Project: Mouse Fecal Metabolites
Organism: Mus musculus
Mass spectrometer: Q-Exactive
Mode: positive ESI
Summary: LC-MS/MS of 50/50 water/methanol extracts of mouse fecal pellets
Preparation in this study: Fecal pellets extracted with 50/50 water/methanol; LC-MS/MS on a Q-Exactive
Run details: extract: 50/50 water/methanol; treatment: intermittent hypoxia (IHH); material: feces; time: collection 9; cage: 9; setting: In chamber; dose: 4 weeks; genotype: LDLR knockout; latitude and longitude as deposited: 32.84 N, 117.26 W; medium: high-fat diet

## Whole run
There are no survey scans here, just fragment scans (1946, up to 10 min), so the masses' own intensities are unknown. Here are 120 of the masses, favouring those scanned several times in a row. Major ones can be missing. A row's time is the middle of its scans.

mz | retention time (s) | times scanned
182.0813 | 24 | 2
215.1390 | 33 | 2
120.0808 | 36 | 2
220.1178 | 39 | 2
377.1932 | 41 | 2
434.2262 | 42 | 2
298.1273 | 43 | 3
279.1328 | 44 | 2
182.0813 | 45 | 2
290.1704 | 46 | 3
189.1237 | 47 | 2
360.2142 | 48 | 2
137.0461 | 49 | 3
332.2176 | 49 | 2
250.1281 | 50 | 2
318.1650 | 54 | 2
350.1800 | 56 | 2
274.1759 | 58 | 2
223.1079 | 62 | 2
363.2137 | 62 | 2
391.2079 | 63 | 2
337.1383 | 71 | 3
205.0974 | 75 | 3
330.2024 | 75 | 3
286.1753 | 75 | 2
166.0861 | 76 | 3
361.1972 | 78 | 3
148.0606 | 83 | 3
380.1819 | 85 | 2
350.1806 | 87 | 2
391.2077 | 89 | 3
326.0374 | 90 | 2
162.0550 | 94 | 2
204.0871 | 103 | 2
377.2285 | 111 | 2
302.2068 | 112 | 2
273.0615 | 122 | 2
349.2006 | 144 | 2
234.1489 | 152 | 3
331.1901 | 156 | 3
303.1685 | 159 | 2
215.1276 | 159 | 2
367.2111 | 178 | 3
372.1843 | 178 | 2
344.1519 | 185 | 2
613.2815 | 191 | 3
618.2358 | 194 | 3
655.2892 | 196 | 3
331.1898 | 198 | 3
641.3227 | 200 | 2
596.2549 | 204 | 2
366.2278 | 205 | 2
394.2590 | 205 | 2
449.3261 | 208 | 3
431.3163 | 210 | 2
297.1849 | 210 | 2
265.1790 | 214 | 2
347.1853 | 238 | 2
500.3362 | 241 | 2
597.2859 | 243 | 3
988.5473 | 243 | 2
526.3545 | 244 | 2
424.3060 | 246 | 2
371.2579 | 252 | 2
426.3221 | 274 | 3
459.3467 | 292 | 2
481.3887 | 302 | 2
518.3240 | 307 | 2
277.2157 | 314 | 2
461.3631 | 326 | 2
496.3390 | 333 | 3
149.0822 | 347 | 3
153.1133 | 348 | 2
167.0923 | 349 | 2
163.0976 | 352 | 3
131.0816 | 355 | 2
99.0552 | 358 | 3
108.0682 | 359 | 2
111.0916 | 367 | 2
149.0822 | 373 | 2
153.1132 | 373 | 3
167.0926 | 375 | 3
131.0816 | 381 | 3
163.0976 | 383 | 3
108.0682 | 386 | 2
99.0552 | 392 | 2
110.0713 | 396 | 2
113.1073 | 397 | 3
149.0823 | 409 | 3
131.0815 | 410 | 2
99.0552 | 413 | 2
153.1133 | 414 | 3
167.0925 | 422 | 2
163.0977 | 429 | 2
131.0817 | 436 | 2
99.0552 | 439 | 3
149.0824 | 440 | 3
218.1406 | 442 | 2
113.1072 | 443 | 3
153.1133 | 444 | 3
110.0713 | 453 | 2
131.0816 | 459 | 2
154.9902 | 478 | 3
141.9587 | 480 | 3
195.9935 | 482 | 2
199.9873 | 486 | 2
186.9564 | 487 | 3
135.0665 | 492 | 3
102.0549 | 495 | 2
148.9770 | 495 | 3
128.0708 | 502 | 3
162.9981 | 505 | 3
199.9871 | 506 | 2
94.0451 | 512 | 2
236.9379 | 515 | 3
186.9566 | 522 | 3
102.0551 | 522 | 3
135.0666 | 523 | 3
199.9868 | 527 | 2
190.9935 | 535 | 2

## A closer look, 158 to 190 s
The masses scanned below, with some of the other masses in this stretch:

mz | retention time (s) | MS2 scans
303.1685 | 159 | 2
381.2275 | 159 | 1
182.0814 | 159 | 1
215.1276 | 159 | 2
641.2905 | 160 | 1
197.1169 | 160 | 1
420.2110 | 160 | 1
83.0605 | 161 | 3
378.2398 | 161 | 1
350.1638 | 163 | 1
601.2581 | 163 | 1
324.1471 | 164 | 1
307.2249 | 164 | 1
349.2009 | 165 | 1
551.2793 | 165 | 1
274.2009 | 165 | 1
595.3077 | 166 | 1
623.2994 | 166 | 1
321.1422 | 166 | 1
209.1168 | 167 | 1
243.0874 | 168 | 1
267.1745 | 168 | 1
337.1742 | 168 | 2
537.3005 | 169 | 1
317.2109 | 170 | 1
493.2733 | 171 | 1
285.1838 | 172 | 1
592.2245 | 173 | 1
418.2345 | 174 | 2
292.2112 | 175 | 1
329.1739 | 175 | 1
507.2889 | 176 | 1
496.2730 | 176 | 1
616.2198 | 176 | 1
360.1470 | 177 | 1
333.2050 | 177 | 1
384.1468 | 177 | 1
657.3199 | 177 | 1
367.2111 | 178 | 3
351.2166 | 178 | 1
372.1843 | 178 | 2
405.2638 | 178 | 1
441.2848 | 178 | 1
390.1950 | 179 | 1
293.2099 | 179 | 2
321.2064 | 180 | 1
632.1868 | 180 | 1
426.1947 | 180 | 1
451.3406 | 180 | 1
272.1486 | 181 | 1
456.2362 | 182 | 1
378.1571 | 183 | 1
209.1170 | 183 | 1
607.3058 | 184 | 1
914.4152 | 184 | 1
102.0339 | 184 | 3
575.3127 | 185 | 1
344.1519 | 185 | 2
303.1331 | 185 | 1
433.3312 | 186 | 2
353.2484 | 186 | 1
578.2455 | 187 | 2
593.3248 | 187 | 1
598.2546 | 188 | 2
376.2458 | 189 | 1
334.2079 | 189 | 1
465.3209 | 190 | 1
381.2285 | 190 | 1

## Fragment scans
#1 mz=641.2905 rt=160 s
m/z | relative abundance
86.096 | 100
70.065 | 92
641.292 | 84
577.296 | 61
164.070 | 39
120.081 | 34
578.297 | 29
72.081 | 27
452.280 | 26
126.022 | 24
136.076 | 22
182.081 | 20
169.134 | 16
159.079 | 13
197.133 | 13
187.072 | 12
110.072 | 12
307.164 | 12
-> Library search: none. Formula: undetermined. Fragments with one fitting formula: 120.081 C8H10N+, 86.096 C5H12N+, 72.081 C4H10N+, 70.065 C4H8N+.

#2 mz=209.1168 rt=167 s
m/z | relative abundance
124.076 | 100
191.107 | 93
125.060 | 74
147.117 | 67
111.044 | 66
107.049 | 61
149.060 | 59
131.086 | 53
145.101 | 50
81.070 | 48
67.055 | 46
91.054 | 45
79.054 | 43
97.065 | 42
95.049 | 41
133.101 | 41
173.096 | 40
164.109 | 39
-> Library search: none. Formula: undetermined. Neutral losses: H2O to 191.107, 2 H2O to 173.096, CH2O2 + H2O to 145.101. Fragments with one fitting formula: 147.117 C11H15+, 145.101 C11H13+, 133.101 C10H13+, 131.086 C10H11+, 91.054 C7H7+, 81.070 C6H9+, 79.054 C6H7+, 67.055 C5H7+.

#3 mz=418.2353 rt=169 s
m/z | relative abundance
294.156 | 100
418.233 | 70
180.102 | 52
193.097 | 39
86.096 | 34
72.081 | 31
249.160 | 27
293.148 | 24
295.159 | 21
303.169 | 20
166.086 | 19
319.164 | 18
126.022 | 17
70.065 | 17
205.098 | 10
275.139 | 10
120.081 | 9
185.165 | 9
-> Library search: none. Formula: undetermined. Fragments with one fitting formula: 120.081 C8H10N+, 86.096 C5H12N+, 72.081 C4H10N+, 70.065 C4H8N+.

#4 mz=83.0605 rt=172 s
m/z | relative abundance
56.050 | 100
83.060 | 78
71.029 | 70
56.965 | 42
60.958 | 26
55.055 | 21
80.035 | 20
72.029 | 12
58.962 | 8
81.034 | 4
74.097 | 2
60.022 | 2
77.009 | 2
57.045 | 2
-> Composition C4H7N2+; not identified further. This scan alone may not settle the call.

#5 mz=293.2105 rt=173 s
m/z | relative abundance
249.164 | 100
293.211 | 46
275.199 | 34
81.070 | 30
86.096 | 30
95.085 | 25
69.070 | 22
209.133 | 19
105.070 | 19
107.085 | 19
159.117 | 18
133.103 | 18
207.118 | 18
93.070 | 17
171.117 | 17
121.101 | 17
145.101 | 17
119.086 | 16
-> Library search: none. Formula: undetermined. Neutral losses: H2O to 275.199. Fragments with one fitting formula: 159.117 C12H15+, 145.101 C11H13+, 121.101 C9H13+, 119.086 C9H11+, 107.085 C8H11+, 105.070 C8H9+, 95.085 C7H11+, 93.070 C7H9+, 86.096 C5H12N+, 81.070 C6H9+, 69.070 C5H9+.

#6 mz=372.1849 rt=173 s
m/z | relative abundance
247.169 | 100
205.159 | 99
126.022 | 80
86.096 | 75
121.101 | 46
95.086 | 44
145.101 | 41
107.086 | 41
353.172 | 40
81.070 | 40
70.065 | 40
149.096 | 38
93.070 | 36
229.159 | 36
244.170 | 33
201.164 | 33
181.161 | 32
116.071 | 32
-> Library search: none. Ranked ion formulas (unconfirmed): C18H30NO5S+ 0.14. Fragments with one fitting formula: 145.101 C11H13+, 121.101 C9H13+, 116.071 C5H10NO2+, 107.086 C8H11+, 95.086 C7H11+, 93.070 C7H9+, 86.096 C5H12N+, 81.070 C6H9+, 70.065 C4H8N+.

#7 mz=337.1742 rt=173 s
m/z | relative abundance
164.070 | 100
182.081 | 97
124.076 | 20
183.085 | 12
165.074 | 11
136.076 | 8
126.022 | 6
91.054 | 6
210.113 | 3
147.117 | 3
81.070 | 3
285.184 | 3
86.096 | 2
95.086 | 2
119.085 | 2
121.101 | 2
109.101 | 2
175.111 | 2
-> C17H25N2O5+; most likely C17H24N2O5 as [M+H]+. No structure assigned. This scan alone may not settle the call. Confidence 0.73.
Peak formulas, by exact mass:
- 182.081 = C9H12NO3+ (C8H13NO2 lost)
- 164.070 = C9H10NO2+ (C8H15NO3 lost)
- 136.076 = C8H10NO+
- 124.076 = C7H10NO+
- 91.054 = C7H7+

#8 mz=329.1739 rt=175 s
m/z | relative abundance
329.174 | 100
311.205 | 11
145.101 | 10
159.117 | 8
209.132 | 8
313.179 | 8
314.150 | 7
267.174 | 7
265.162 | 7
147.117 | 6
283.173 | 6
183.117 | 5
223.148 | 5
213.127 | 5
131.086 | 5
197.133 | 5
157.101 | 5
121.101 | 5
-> Best ion formula, uncertain: C20H25O4+. This scan alone may not settle the call. Confidence 0.70.
Peak formulas, by exact mass:
- 329.174 = C20H25O4+ precursor
- 314.150 = C19H22O4+•
- 267.174 = C19H23O+ (CH2O3 lost)
- 223.148 = C17H19+ (C3H6O4 lost)
- 213.127 = C15H17O+ (C5H8O3 lost)
- 209.132 = C16H17+ (C4H8O4 lost)
- 197.133 = C15H17+ (C5H8O4 lost)
- 183.117 = C14H15+ (C6H10O4 lost)
- 159.117 = C12H15+ (C8H10O4 lost)
- 157.101 = C12H13+ (C8H12O4 lost)
- 147.117 = C11H15+ (C9H10O4 lost)
- 145.101 = C11H13+ (C9H12O4 lost)
- 131.086 = C10H11+ (C10H14O4 lost)
- 121.101 = C9H13+

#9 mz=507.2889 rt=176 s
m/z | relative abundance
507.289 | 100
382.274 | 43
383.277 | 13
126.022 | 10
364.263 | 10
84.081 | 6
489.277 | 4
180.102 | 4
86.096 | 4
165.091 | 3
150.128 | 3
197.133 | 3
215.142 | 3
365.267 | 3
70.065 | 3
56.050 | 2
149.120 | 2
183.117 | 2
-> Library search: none. Ranked ion formulas (unconfirmed): C27H43N2O5S+ 0.45; C23H43N2O10+ 0.14. Neutral losses: H2O to 489.277. Fragments with one fitting formula: 150.128 C10H16N+, 86.096 C5H12N+, 84.081 C5H10N+, 70.065 C4H8N+.

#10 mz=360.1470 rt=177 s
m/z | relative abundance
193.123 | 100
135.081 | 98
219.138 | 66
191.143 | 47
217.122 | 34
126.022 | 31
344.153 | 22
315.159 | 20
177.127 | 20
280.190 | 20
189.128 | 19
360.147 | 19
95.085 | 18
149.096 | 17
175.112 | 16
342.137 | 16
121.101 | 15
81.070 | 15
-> Best ion formula, uncertain: C16H26NO6S+. This scan alone may not settle the call. Confidence 0.68.
Peak formulas, by exact mass:
- 360.147 = C16H26NO6S+ precursor
- 342.137 = C16H24NO5S+ (H2O lost)
- 280.190 = C16H26NO3+ (SO3 lost)
- 219.138 = C14H19O2+ (C2H7NO4S lost)
- 217.122 = C14H17O2+
- 193.123 = C12H17O2+ (C4H9NO4S lost)
- 191.143 = C13H19O+ (C3H7NO5S lost)
- 189.128 = C13H17O+ (C3H9NO5S lost)
- 177.127 = C12H17O+ (C4H9NO5S lost)
- 175.112 = C12H15O+ (C4H11NO5S lost)
- 149.096 = C10H13O+
- 135.081 = C9H11O+
- 126.022 = C2H8NO3S+
- 121.101 = C9H13+
- 95.085 = C7H11+
- 81.070 = C6H9+
Chance of each structure for C16H25NO6S [M+H]+:
- 12% COc1cc(CCCCCCC(=O)NCCS(=O)(=O)O)ccc1O (in silico)
- 88% not listed

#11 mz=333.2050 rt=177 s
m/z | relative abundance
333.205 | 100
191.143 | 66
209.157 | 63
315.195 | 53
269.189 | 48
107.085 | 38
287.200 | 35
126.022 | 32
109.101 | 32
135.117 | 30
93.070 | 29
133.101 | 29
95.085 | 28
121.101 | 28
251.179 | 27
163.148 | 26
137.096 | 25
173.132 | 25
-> C20H29O4+; most likely C20H28O4 as [M+H]+. No structure assigned. Confidence 0.76.
Peak formulas, by exact mass:
- 333.205 = C20H29O4+ precursor
- 315.195 = C20H27O3+ (H2O lost)
- 287.200 = C19H27O2+ (CH2O2 lost)
- 269.189 = C19H25O+ (CH2O2 + H2O lost)
- 251.179 = C19H23+
- 191.143 = C13H19O+ (C7H10O3 lost)
- 173.132 = C13H17+ (C7H12O4 lost)
- 163.148 = C12H19+ (C8H10O4 lost)
- 137.096 = C9H13O+ (C11H16O3 lost)
- 135.117 = C10H15+ (C10H14O4 lost)
- 133.101 = C10H13+
- 121.101 = C9H13+
- 109.101 = C8H13+
- 107.085 = C8H11+
- 95.085 = C7H11+
- 93.070 = C7H9+
Chance of each structure for C20H28O4 [M+H]+:
- 19% Marrubiin, CC1CC2OC(=O)C3(C)CCCC(C)(C23)C1(O)CCc1ccoc1
- 7% CC(C)(O)c1ccc2c(c1)C(O)CC1C(C)(C(=O)O)CCCC21C
- 74% not listed

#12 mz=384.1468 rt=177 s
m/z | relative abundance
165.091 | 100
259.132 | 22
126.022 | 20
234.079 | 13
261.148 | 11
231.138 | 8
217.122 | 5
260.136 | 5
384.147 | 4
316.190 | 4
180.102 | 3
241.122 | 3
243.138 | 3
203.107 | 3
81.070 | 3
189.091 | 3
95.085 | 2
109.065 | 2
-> C18H26NO6S+; most likely C18H25NO6S as [M+H]+. No structure assigned. Confidence 0.75.
Peak formulas, by exact mass:
- 384.147 = C18H26NO6S+ precursor
- 261.148 = C16H21O3+ (C2H5NO3S lost)
- 259.132 = C16H19O3+ (C2H7NO3S lost)
- 234.079 = C9H16NO4S+ (C9H10O2 lost)
- 231.138 = C15H19O2+ (C3H7NO4S lost)
- 217.122 = C14H17O2+ (C4H9NO4S lost)
- 165.091 = C10H13O2+
- 126.022 = C2H8NO3S+

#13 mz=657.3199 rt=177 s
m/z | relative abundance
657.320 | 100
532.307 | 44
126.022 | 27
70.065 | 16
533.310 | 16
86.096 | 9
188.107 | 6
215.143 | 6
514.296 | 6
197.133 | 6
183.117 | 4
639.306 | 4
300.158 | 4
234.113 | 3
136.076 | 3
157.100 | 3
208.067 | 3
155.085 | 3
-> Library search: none. Formula: undetermined. Fragments with one fitting formula: 155.085 C12H11+, 86.096 C5H12N+, 70.065 C4H8N+.

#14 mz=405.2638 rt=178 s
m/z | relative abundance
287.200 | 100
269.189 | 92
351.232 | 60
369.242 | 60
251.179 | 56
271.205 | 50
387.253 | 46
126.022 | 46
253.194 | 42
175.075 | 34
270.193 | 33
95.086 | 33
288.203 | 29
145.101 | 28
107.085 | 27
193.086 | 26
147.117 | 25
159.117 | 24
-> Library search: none. Formula: undetermined. Neutral losses: H2O to 387.253, 2 H2O to 369.242, 3 H2O to 351.232. Fragments with one fitting formula: 159.117 C12H15+, 147.117 C11H15+, 145.101 C11H13+, 107.085 C8H11+, 95.086 C7H11+.

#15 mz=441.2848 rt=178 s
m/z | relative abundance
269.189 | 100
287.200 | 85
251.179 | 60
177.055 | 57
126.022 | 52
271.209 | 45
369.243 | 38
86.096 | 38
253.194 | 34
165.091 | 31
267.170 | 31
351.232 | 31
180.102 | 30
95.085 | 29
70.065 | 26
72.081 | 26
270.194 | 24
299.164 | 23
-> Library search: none. Formula: undetermined. Fragments with one fitting formula: 95.085 C7H11+, 86.096 C5H12N+, 72.081 C4H10N+, 70.065 C4H8N+.

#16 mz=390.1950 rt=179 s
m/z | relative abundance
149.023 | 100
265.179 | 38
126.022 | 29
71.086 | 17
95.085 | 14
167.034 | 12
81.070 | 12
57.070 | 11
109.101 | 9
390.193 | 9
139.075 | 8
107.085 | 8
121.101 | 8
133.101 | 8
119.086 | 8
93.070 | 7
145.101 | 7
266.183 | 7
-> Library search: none. Ranked ion formulas (unconfirmed): C18H32NO6S+ 0.26. Fragments with one fitting formula: 145.101 C11H13+, 133.101 C10H13+, 121.101 C9H13+, 119.086 C9H11+, 109.101 C8H13+, 107.085 C8H11+, 95.085 C7H11+, 93.070 C7H9+, 81.070 C6H9+, 71.086 C5H11+, 57.070 C4H9+.

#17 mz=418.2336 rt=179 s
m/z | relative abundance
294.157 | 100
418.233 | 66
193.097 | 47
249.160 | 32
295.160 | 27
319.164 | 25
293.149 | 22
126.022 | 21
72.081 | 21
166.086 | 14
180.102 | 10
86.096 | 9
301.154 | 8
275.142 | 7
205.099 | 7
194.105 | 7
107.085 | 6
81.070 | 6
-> Best ion formula, uncertain: C20H33N3NaO5+. Another ion of the same compound would help confirm this. Confidence 0.52.
Peak formulas, by exact mass:
- 418.233 = C20H33N3NaO5+ precursor
- 180.102 = C10H14NO2+
- 166.086 = C9H12NO2+
- 107.085 = C8H11+
- 86.096 = C5H12N+
- 81.070 = C6H9+
- 72.081 = C4H10N+

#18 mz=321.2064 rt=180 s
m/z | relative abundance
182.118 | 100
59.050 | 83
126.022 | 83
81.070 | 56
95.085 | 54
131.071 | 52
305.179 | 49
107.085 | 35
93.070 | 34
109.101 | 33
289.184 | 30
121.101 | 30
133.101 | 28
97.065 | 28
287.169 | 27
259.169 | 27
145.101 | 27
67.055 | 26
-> Best ion formula, uncertain: C19H29O4+.

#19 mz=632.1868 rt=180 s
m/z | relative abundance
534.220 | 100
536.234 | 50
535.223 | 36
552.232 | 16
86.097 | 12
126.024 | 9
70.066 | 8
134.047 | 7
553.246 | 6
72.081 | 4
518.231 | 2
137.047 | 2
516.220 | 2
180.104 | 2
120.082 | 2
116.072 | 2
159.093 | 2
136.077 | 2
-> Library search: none. Formula: undetermined. Neutral losses: SO3 to 552.232. Fragments with one fitting formula: 86.097 C5H12N+, 70.066 C4H8N+.

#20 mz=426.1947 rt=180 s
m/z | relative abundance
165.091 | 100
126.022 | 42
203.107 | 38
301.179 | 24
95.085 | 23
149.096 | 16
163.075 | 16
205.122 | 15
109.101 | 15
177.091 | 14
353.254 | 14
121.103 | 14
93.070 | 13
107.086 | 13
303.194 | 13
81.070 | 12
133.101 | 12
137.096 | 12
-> Best ion formula, uncertain: C21H32NO6S+. Confidence 0.72.
Peak formulas, by exact mass:
- 303.194 = C19H27O3+ (C2H5NO3S lost)
- 301.179 = C19H25O3+ (C2H7NO3S lost)
- 205.122 = C13H17O2+
- 203.107 = C13H15O2+
- 177.091 = C11H13O2+
- 165.091 = C10H13O2+
- 163.075 = C10H11O2+
- 149.096 = C10H13O+
- 137.096 = C9H13O+
- 133.101 = C10H13+
- 126.022 = C2H8NO3S+
- 109.101 = C8H13+
- 107.086 = C8H11+
- 95.085 = C7H11+
- 93.070 = C7H9+
- 81.070 = C6H9+

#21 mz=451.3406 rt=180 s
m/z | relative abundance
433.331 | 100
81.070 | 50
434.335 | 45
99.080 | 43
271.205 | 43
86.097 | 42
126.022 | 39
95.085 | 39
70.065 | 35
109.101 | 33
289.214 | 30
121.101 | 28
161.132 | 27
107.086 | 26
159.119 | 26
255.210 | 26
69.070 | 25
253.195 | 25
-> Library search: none. Formula: undetermined. Neutral losses: H2O to 433.331. Fragments with one fitting formula: 161.132 C12H17+, 121.101 C9H13+, 109.101 C8H13+, 107.086 C8H11+, 95.085 C7H11+, 86.097 C5H12N+, 81.070 C6H9+, 70.065 C4H8N+, 69.070 C5H9+.

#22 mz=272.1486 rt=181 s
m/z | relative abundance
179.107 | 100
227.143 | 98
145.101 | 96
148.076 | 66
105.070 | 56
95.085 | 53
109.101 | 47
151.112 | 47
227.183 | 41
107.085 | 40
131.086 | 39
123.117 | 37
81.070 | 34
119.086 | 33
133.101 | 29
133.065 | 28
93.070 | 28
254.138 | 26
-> C13H22NO5+; most likely C13H21NO5 as [M+H]+. No structure assigned. Confidence 0.82.
Peak formulas, by exact mass:
- 254.138 = C13H20NO4+ (H2O lost)
- 179.107 = C11H15O2+ (C2H7NO3 lost)
- 151.112 = C10H15O+ (C3H7NO4 lost)
- 148.076 = C9H10NO+
- 145.101 = C11H13+
- 133.101 = C10H13+ (C3H9NO5 lost)
- 133.065 = C9H9O+
- 131.086 = C10H11+
- 123.117 = C9H15+ (C4H7NO5 lost)
- 119.086 = C9H11+ (C4H11NO5 lost)
- 109.101 = C8H13+ (C5H9NO5 lost)
- 107.085 = C8H11+ (C5H11NO5 lost)
- 105.070 = C8H9+ (C5H13NO5 lost)
- 95.085 = C7H11+ (C6H11NO5 lost)
- 93.070 = C7H9+ (C6H13NO5 lost)
- 81.070 = C6H9+ (C7H13NO5 lost)

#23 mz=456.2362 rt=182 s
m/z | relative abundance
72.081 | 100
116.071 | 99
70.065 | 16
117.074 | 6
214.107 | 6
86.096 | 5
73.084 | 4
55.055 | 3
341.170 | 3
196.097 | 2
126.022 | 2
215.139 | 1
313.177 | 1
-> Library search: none. Formula: undetermined. Fragments with one fitting formula: 116.071 C5H10NO2+, 72.081 C4H10N+, 70.065 C4H8N+.

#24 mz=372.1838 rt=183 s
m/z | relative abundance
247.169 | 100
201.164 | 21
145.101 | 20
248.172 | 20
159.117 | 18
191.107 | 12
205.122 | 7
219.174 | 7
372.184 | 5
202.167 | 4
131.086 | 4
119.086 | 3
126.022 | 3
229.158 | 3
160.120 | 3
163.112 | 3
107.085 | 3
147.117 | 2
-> Best ion formula, uncertain: C18H30NO5S+. Confidence 0.54.
Peak formulas, by exact mass:
- 372.184 = C18H30NO5S+ precursor
- 247.169 = C16H23O2+ (C2H7NO3S lost)
- 219.174 = C15H23O+ (C3H7NO4S lost)
- 205.122 = C13H17O2+ (C5H13NO3S lost)
- 201.164 = C15H21+ (C3H9NO5S lost)
- 191.107 = C12H15O2+ (C6H15NO3S lost)
- 159.117 = C12H15+
- 145.101 = C11H13+

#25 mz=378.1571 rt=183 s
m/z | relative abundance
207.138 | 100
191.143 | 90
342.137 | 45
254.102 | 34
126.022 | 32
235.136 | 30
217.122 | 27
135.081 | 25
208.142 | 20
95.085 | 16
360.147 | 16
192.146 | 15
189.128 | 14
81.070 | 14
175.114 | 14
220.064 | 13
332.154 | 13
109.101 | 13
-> Best ion formula, uncertain: C16H28NO7S+. Confidence 0.52.
Peak formulas, by exact mass:
- 360.147 = C16H26NO6S+ (H2O lost)
- 342.137 = C16H24NO5S+ (2 H2O lost)
- 332.154 = C15H26NO5S+ (CH2O2 lost)
- 254.102 = C12H16NO5+
- 235.136 = C11H23O3S+ (C5H5NO4 lost)
- 220.064 = C8H14NO4S+ (C8H14O3 lost)
- 217.122 = C14H17O2+
- 207.138 = C13H19O2+ (C3H9NO5S lost)
- 191.143 = C13H19O+ (C3H9NO6S lost)
- 189.128 = C13H17O+
- 175.114 = C9H19OS+
- 135.081 = C9H11O+
- 126.022 = C2H8NO3S+
- 109.101 = C8H13+
- 95.085 = C7H11+
- 81.070 = C6H9+

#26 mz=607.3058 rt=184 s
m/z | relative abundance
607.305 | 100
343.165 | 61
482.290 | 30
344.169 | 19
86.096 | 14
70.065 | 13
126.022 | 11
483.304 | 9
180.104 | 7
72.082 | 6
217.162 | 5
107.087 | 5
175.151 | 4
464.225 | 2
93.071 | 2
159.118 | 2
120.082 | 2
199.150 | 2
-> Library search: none. Formula: undetermined. Fragments with one fitting formula: 107.087 C8H11+, 86.096 C5H12N+, 72.082 C4H10N+, 70.065 C4H8N+.

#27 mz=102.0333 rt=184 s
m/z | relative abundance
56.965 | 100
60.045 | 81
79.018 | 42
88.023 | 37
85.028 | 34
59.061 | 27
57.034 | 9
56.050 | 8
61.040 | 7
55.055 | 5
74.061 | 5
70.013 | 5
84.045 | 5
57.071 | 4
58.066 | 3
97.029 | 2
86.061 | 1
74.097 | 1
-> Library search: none. Formula: undetermined. Fragments with one fitting formula: 57.034 C3H5O+.

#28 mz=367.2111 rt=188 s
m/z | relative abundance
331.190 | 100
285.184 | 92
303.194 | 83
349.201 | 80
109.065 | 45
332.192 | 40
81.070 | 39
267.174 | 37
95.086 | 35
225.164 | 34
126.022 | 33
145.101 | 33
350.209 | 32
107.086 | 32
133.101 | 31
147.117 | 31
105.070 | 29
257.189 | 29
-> C20H31O6+; most likely C20H30O6 as [M+H]+. No structure assigned. Confidence 0.82.
Peak formulas, by exact mass:
- 350.209 = C20H30O5+•
- 349.201 = C20H29O5+ (H2O lost)
- 331.190 = C20H27O4+ (2 H2O lost)
- 303.194 = C19H27O3+ (CH2O2 + H2O lost)
- 285.184 = C19H25O2+
- 267.174 = C19H23O+
- 257.189 = C18H25O+ (C2H6O5 lost)
- 225.164 = C17H21+
- 147.117 = C11H15+
- 145.101 = C11H13+
- 133.101 = C10H13+
- 109.065 = C7H9O+
- 107.086 = C8H11+
- 105.070 = C8H9+
- 95.086 = C7H11+
- 81.070 = C6H9+

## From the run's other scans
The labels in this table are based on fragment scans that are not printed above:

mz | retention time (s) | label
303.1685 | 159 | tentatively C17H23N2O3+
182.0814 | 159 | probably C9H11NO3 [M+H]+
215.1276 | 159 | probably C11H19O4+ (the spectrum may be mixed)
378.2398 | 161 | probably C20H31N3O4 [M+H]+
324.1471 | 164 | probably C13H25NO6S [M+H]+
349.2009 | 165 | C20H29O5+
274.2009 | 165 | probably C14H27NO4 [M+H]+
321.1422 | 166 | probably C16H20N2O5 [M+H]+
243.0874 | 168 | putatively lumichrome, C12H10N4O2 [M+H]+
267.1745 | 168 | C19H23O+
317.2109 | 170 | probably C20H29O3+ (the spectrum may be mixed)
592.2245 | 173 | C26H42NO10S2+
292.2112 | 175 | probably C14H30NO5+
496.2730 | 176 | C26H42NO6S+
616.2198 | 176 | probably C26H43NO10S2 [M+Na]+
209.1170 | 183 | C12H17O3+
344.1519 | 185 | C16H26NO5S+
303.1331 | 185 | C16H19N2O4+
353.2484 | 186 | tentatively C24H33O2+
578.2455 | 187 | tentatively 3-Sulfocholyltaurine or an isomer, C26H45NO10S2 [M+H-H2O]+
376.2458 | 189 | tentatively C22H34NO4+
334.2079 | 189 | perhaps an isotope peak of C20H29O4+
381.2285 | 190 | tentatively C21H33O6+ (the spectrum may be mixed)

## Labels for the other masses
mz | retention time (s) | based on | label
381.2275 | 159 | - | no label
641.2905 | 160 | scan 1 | no label
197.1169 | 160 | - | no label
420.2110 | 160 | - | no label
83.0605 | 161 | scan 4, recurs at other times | probably C4H7N2+ (perhaps background, or a peak's tail)
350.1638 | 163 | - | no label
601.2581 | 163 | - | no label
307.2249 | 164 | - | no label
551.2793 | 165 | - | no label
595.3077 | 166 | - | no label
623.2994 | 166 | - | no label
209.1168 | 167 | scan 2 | no label
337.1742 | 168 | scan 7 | probably C17H24N2O5 [M+H]+
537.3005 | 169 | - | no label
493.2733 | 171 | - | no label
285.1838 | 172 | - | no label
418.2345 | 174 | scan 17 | tentatively C20H33N3NaO5+
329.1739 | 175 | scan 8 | tentatively C20H25O4+
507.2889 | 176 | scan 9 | no label
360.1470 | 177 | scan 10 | tentatively C16H26NO6S+
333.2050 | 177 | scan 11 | probably C20H28O4 [M+H]+
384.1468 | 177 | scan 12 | probably C18H25NO6S [M+H]+
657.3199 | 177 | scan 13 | no label
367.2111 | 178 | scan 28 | probably C20H30O6 [M+H]+
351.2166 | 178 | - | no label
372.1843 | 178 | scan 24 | tentatively C18H30NO5S+
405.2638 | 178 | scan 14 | no label
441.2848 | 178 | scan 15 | no label
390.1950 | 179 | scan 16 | no label
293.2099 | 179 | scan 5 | no label
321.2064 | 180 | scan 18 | tentatively C19H29O4+
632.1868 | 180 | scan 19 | no label
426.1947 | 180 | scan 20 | tentatively C21H32NO6S+
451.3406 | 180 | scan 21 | no label
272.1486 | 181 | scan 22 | probably C13H21NO5 [M+H]+
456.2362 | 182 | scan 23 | no label
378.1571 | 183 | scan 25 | tentatively C16H28NO7S+
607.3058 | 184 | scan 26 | no label
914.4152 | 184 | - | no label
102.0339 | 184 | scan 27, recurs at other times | no label (perhaps background, or a peak's tail)
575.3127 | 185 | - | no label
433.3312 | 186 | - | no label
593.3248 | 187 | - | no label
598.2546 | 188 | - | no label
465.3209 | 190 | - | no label